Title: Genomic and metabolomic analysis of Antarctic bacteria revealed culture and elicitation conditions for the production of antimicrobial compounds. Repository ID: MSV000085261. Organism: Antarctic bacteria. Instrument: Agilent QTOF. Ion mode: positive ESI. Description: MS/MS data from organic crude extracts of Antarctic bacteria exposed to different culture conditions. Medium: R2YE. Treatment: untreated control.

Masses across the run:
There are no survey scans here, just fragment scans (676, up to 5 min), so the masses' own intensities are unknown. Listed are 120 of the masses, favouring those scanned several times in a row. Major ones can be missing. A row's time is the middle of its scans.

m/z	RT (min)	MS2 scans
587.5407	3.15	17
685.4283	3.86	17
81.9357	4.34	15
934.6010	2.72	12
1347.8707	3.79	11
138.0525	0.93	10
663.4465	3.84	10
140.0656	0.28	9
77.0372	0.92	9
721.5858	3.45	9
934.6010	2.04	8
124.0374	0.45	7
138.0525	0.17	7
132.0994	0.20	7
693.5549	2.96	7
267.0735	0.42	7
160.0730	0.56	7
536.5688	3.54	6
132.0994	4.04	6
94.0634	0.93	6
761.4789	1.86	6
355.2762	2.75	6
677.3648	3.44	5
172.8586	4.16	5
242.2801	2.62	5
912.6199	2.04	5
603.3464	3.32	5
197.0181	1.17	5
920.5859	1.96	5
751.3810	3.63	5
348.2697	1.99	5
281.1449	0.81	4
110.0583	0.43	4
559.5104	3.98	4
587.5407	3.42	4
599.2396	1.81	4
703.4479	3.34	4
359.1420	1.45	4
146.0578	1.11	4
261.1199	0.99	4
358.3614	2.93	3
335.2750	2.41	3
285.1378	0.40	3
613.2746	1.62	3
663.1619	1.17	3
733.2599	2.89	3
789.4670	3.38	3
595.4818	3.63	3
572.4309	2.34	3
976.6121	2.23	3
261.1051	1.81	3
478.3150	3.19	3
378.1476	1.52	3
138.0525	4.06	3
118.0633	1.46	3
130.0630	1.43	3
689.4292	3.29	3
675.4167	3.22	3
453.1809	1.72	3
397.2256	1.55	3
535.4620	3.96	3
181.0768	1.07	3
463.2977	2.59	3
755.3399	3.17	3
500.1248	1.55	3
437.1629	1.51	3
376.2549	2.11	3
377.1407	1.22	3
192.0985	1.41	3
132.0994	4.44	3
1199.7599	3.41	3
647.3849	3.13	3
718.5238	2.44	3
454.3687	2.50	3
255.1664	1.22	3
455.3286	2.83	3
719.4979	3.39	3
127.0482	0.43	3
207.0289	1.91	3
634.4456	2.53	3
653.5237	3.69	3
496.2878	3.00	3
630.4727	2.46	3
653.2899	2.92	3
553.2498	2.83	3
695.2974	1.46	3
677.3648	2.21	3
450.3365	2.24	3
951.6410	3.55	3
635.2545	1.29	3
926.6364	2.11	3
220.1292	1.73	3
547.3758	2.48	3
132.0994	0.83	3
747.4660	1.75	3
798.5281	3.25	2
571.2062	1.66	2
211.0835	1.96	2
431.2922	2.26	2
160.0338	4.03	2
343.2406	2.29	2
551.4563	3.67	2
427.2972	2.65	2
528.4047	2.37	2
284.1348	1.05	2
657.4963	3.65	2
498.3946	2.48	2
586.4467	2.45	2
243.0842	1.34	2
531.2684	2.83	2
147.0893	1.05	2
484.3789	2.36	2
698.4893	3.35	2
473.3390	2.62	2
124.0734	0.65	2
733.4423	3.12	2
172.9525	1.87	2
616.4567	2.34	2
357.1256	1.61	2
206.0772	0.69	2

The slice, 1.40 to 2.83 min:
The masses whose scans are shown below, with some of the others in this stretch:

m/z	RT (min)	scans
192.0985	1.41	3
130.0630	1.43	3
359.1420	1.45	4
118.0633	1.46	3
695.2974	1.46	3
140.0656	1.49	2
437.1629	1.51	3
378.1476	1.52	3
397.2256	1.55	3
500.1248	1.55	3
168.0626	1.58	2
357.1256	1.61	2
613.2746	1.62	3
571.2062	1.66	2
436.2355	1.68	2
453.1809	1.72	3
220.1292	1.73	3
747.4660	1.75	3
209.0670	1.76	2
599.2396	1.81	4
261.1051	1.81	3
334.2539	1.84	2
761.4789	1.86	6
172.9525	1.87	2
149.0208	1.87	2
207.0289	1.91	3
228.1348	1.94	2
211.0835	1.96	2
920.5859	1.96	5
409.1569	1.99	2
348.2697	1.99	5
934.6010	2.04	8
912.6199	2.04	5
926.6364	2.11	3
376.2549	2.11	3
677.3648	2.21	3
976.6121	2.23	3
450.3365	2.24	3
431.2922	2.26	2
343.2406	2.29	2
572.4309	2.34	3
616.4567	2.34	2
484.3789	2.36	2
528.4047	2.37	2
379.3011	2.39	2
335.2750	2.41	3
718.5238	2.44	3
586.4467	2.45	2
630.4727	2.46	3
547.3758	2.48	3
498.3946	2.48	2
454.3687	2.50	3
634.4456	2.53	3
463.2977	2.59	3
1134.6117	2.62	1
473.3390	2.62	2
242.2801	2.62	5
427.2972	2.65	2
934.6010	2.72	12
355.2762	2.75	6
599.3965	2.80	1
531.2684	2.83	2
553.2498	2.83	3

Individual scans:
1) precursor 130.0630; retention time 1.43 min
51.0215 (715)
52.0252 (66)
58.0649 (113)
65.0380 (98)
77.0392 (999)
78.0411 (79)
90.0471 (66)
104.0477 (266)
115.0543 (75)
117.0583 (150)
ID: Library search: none. Formula: undetermined. Fragments with one fitting formula: 77.0392 C6H5+.

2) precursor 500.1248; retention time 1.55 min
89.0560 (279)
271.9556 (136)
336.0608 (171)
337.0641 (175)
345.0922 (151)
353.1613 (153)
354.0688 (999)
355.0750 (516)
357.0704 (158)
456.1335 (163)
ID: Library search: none. Formula: undetermined. Precursor loses CO2 to 456.1335, C6H10O4 to 354.0688.

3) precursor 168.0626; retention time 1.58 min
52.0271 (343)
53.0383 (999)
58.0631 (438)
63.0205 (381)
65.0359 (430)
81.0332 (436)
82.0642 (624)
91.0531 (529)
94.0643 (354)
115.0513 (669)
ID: C6H11NNaO3+; most likely C6H11NO3 as [M+Na]+. No structure assigned. This scan alone may not settle the call. (p = 0.71).
Peak formulas, by exact mass: 94.0643 C6H8N+; 82.0642 C5H8N+; 81.0332 C5H5O+; 53.0383 C4H5+

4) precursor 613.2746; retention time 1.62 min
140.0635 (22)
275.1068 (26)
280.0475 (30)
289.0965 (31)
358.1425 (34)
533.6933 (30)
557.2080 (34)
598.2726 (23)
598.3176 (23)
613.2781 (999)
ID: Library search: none. Formula candidates: C35H42NaO8+, score 0.11.

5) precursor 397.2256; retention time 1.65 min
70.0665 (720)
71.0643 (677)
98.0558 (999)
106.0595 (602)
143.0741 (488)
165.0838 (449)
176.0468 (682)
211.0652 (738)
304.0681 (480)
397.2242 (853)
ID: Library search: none. Formula: undetermined. Fragments with one fitting formula: 70.0665 C4H8N+. Commonly read as 70.0665 (proline immonium), though other structures fit.

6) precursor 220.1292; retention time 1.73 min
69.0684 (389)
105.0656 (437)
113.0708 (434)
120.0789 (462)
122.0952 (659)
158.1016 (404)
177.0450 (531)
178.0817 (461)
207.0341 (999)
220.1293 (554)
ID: Best ion formula, uncertain: C8H18N3O4+. This ion alone may not settle the call.

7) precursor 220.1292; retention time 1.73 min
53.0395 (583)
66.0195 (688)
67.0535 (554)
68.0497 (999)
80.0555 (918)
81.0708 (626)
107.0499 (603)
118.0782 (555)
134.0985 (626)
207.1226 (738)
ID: Best ion formula, uncertain: C8H18N3O4+. This ion alone may not settle the call.

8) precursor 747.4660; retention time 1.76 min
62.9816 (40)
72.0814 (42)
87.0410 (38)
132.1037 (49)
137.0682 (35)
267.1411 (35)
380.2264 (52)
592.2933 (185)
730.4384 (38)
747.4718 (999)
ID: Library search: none. Formula: undetermined. Precursor loses NH3 to 730.4384. Fragments with one fitting formula: 72.0814 C4H10N+.

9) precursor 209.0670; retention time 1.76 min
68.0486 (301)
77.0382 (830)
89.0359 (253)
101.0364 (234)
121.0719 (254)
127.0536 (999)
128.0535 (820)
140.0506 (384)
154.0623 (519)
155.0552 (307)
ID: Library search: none. Formula: undetermined. Precursor loses C2H8NO4P to 68.0486.

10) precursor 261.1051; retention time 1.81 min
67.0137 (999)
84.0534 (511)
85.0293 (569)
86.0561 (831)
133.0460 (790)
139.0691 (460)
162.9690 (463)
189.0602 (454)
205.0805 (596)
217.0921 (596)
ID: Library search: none. Formula: undetermined.

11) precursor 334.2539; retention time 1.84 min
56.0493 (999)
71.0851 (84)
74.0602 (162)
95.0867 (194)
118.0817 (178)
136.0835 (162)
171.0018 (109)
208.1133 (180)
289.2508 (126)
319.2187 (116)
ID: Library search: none. Formula candidates: C21H36NS+, score 0.15; C24H32N+, score 0.12. Fragments with one fitting formula: 95.0867 C7H11+, 74.0602 C3H8NO+, 71.0851 C5H11+, 56.0493 C3H6N+.

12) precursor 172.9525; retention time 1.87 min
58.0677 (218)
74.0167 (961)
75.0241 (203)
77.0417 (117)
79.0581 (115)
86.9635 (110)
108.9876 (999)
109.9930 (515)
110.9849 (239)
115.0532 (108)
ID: Likely inorganic or metal-containing ion. This scan alone may not settle the call. (p = 0.78)

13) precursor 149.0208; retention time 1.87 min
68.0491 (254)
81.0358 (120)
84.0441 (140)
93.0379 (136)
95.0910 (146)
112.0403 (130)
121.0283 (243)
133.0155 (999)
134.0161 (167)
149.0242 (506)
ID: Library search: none. Formula: undetermined.

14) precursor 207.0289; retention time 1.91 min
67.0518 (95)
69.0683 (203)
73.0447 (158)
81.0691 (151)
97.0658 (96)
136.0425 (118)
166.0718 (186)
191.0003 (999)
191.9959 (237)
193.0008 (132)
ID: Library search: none. Formula: undetermined. Fragments with one fitting formula: 69.0683 C5H9+.

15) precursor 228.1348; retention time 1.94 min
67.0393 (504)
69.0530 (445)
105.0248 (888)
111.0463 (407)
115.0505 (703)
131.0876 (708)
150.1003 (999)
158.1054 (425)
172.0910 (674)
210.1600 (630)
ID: Best ion formula, uncertain: C13H19NNaO+. This ion alone may not settle the call.

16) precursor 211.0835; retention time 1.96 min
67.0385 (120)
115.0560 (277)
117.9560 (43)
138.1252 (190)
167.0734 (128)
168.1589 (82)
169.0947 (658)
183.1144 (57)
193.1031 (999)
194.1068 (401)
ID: Best ion formula, uncertain: C13H11N2O+. This scan alone may not settle the call. Much of the strong signal is not assigned to this ion.

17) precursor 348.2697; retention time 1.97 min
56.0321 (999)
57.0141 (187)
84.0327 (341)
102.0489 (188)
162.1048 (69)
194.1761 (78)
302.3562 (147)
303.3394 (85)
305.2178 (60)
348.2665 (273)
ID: Best ion formula, uncertain: C18H38NO5+. This ion alone may not settle the call.

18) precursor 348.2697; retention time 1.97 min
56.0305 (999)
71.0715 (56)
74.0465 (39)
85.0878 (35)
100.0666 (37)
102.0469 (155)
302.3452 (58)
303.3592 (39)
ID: Best ion formula, uncertain: C18H38NO5+. This ion alone may not settle the call. Much of the strong signal is not assigned to this ion.

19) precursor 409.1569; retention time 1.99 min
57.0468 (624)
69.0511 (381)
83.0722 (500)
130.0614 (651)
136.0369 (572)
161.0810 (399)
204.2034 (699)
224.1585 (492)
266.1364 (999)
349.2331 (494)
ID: Best ion formula, uncertain: C22H26NaO6+. This scan alone may not settle the call. Much of the strong signal is not assigned to this ion.

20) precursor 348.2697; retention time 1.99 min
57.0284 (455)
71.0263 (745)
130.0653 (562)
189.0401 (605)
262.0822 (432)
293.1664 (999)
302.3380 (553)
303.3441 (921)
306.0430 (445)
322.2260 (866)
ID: Best ion formula, uncertain: C18H38NO5+. This ion alone may not settle the call.

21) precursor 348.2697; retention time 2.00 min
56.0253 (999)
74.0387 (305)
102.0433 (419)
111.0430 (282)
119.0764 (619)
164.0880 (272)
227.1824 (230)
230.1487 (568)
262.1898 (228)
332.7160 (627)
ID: Best ion formula, uncertain: C18H38NO5+. This ion alone may not settle the call. Much of the strong signal is not assigned to this ion.

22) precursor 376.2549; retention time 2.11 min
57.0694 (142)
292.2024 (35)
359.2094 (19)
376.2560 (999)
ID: Tentatively CC(C)(C)C(=O)Nc1cc(NC(=O)C(C)(C)C)cc(NC(=O)C(C)(C)C)c1 (C21H33N3O3, [M+H]+). This scan alone may not settle the call. (p = 0.59).
Peak formulas, by exact mass: 376.2560 C21H34N3O3+ precursor; 57.0694 C4H9+
Candidates for C21H33N3O3 [M+H]+, with the chance of each: 59% CC(C)(C)C(=O)Nc1cc(NC(=O)C(C)(C)C)cc(NC(=O)C(C)(C)C)c1; 41% not listed

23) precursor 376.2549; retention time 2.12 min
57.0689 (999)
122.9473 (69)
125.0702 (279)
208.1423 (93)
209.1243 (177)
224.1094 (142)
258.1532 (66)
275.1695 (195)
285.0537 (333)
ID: Tentatively CC(C)(C)C(=O)Nc1cc(NC(=O)C(C)(C)C)cc(NC(=O)C(C)(C)C)c1 (C21H33N3O3, [M+H]+). This scan alone may not settle the call. (p = 0.60).
Peak formulas, by exact mass: 208.1423 C11H18N3O+; 125.0702 C6H9N2O+; 57.0689 C4H9+
Candidates for C21H33N3O3 [M+H]+, with the chance of each: 60% CC(C)(C)C(=O)Nc1cc(NC(=O)C(C)(C)C)cc(NC(=O)C(C)(C)C)c1; 40% not listed

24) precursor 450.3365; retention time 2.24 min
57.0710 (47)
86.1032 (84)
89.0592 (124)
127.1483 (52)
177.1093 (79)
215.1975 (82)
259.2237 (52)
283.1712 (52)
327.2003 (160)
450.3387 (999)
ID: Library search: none. Formula: undetermined. Fragments with one fitting formula: 127.1483 C9H19+, 89.0592 C4H9O2+, 57.0710 C4H9+. Commonly read as 89.0592 (polyethylene glycol unit), though other structures fit.

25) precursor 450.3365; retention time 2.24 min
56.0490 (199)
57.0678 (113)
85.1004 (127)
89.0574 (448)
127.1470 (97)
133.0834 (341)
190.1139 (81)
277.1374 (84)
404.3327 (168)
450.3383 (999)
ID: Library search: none. Formula: undetermined. Precursor loses CH2O2 to 404.3327. Fragments with one fitting formula: 127.1470 C9H19+, 85.1004 C6H13+, 56.0490 C3H6N+.

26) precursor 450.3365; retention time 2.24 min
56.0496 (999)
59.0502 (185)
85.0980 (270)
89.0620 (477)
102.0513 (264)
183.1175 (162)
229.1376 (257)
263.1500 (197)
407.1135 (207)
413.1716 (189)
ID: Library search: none. Formula: undetermined. Fragments with one fitting formula: 59.0502 C3H7O+, 56.0496 C3H6N+.

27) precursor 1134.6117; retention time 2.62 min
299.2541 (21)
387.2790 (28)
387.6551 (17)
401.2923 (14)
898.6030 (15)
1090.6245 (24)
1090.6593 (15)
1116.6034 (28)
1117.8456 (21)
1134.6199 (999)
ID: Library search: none. Formula: undetermined. Precursor loses H2O to 1116.6034, CO2 to 1090.6245.

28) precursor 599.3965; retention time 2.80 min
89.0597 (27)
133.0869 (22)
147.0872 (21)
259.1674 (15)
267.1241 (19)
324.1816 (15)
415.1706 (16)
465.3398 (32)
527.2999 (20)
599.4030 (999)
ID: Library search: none. Formula: undetermined. Fragments with one fitting formula: 89.0597 C4H9O2+. Commonly read as 89.0597 (polyethylene glycol unit), though other structures fit.

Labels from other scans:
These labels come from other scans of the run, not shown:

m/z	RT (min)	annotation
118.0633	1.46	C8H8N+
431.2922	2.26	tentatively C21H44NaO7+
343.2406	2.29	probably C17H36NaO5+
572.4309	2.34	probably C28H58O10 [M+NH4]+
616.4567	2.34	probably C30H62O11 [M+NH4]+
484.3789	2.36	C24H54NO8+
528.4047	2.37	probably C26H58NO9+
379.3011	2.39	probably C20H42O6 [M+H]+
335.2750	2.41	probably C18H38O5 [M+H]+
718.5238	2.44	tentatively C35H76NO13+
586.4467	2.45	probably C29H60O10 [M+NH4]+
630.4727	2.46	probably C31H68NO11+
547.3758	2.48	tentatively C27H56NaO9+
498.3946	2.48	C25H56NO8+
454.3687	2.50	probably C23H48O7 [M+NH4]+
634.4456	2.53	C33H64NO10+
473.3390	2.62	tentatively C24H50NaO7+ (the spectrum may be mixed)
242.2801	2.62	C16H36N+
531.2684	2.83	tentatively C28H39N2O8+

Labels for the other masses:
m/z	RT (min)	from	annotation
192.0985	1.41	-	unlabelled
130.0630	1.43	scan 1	unlabelled
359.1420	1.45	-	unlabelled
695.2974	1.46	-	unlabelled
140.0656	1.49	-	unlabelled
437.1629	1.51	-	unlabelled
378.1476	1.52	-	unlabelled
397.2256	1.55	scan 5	unlabelled
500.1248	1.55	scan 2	unlabelled
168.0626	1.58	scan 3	probably C6H11NO3 [M+Na]+
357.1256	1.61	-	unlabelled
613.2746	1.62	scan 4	unlabelled
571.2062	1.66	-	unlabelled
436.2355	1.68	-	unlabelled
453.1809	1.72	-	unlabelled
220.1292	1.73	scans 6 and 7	tentatively C8H18N3O4+
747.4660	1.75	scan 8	unlabelled
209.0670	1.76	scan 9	unlabelled
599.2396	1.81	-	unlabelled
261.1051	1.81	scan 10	unlabelled
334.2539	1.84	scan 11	unlabelled
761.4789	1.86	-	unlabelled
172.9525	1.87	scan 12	probably an inorganic or metal-containing ion
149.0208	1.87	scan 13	unlabelled
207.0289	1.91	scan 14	unlabelled
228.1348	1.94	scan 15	tentatively C13H19NNaO+
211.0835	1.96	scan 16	tentatively C13H11N2O+ (the spectrum may be mixed)
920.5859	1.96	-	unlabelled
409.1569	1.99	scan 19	tentatively C22H26NaO6+ (the spectrum may be mixed)
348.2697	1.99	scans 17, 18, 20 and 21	tentatively C18H38NO5+
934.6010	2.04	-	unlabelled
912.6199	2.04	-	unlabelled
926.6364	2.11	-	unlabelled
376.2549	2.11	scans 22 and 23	tentatively CC(C)(C)C(=O)Nc1cc(NC(=O)C(C)(C)C)cc(NC(=O)C(C)(C)C)c1, C21H33N3O3 [M+H]+, usually a lab contaminant
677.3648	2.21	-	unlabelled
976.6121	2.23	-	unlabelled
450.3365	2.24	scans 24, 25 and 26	unlabelled
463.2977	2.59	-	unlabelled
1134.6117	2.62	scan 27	unlabelled
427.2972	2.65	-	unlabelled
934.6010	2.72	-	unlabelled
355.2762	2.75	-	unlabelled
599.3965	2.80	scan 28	unlabelled
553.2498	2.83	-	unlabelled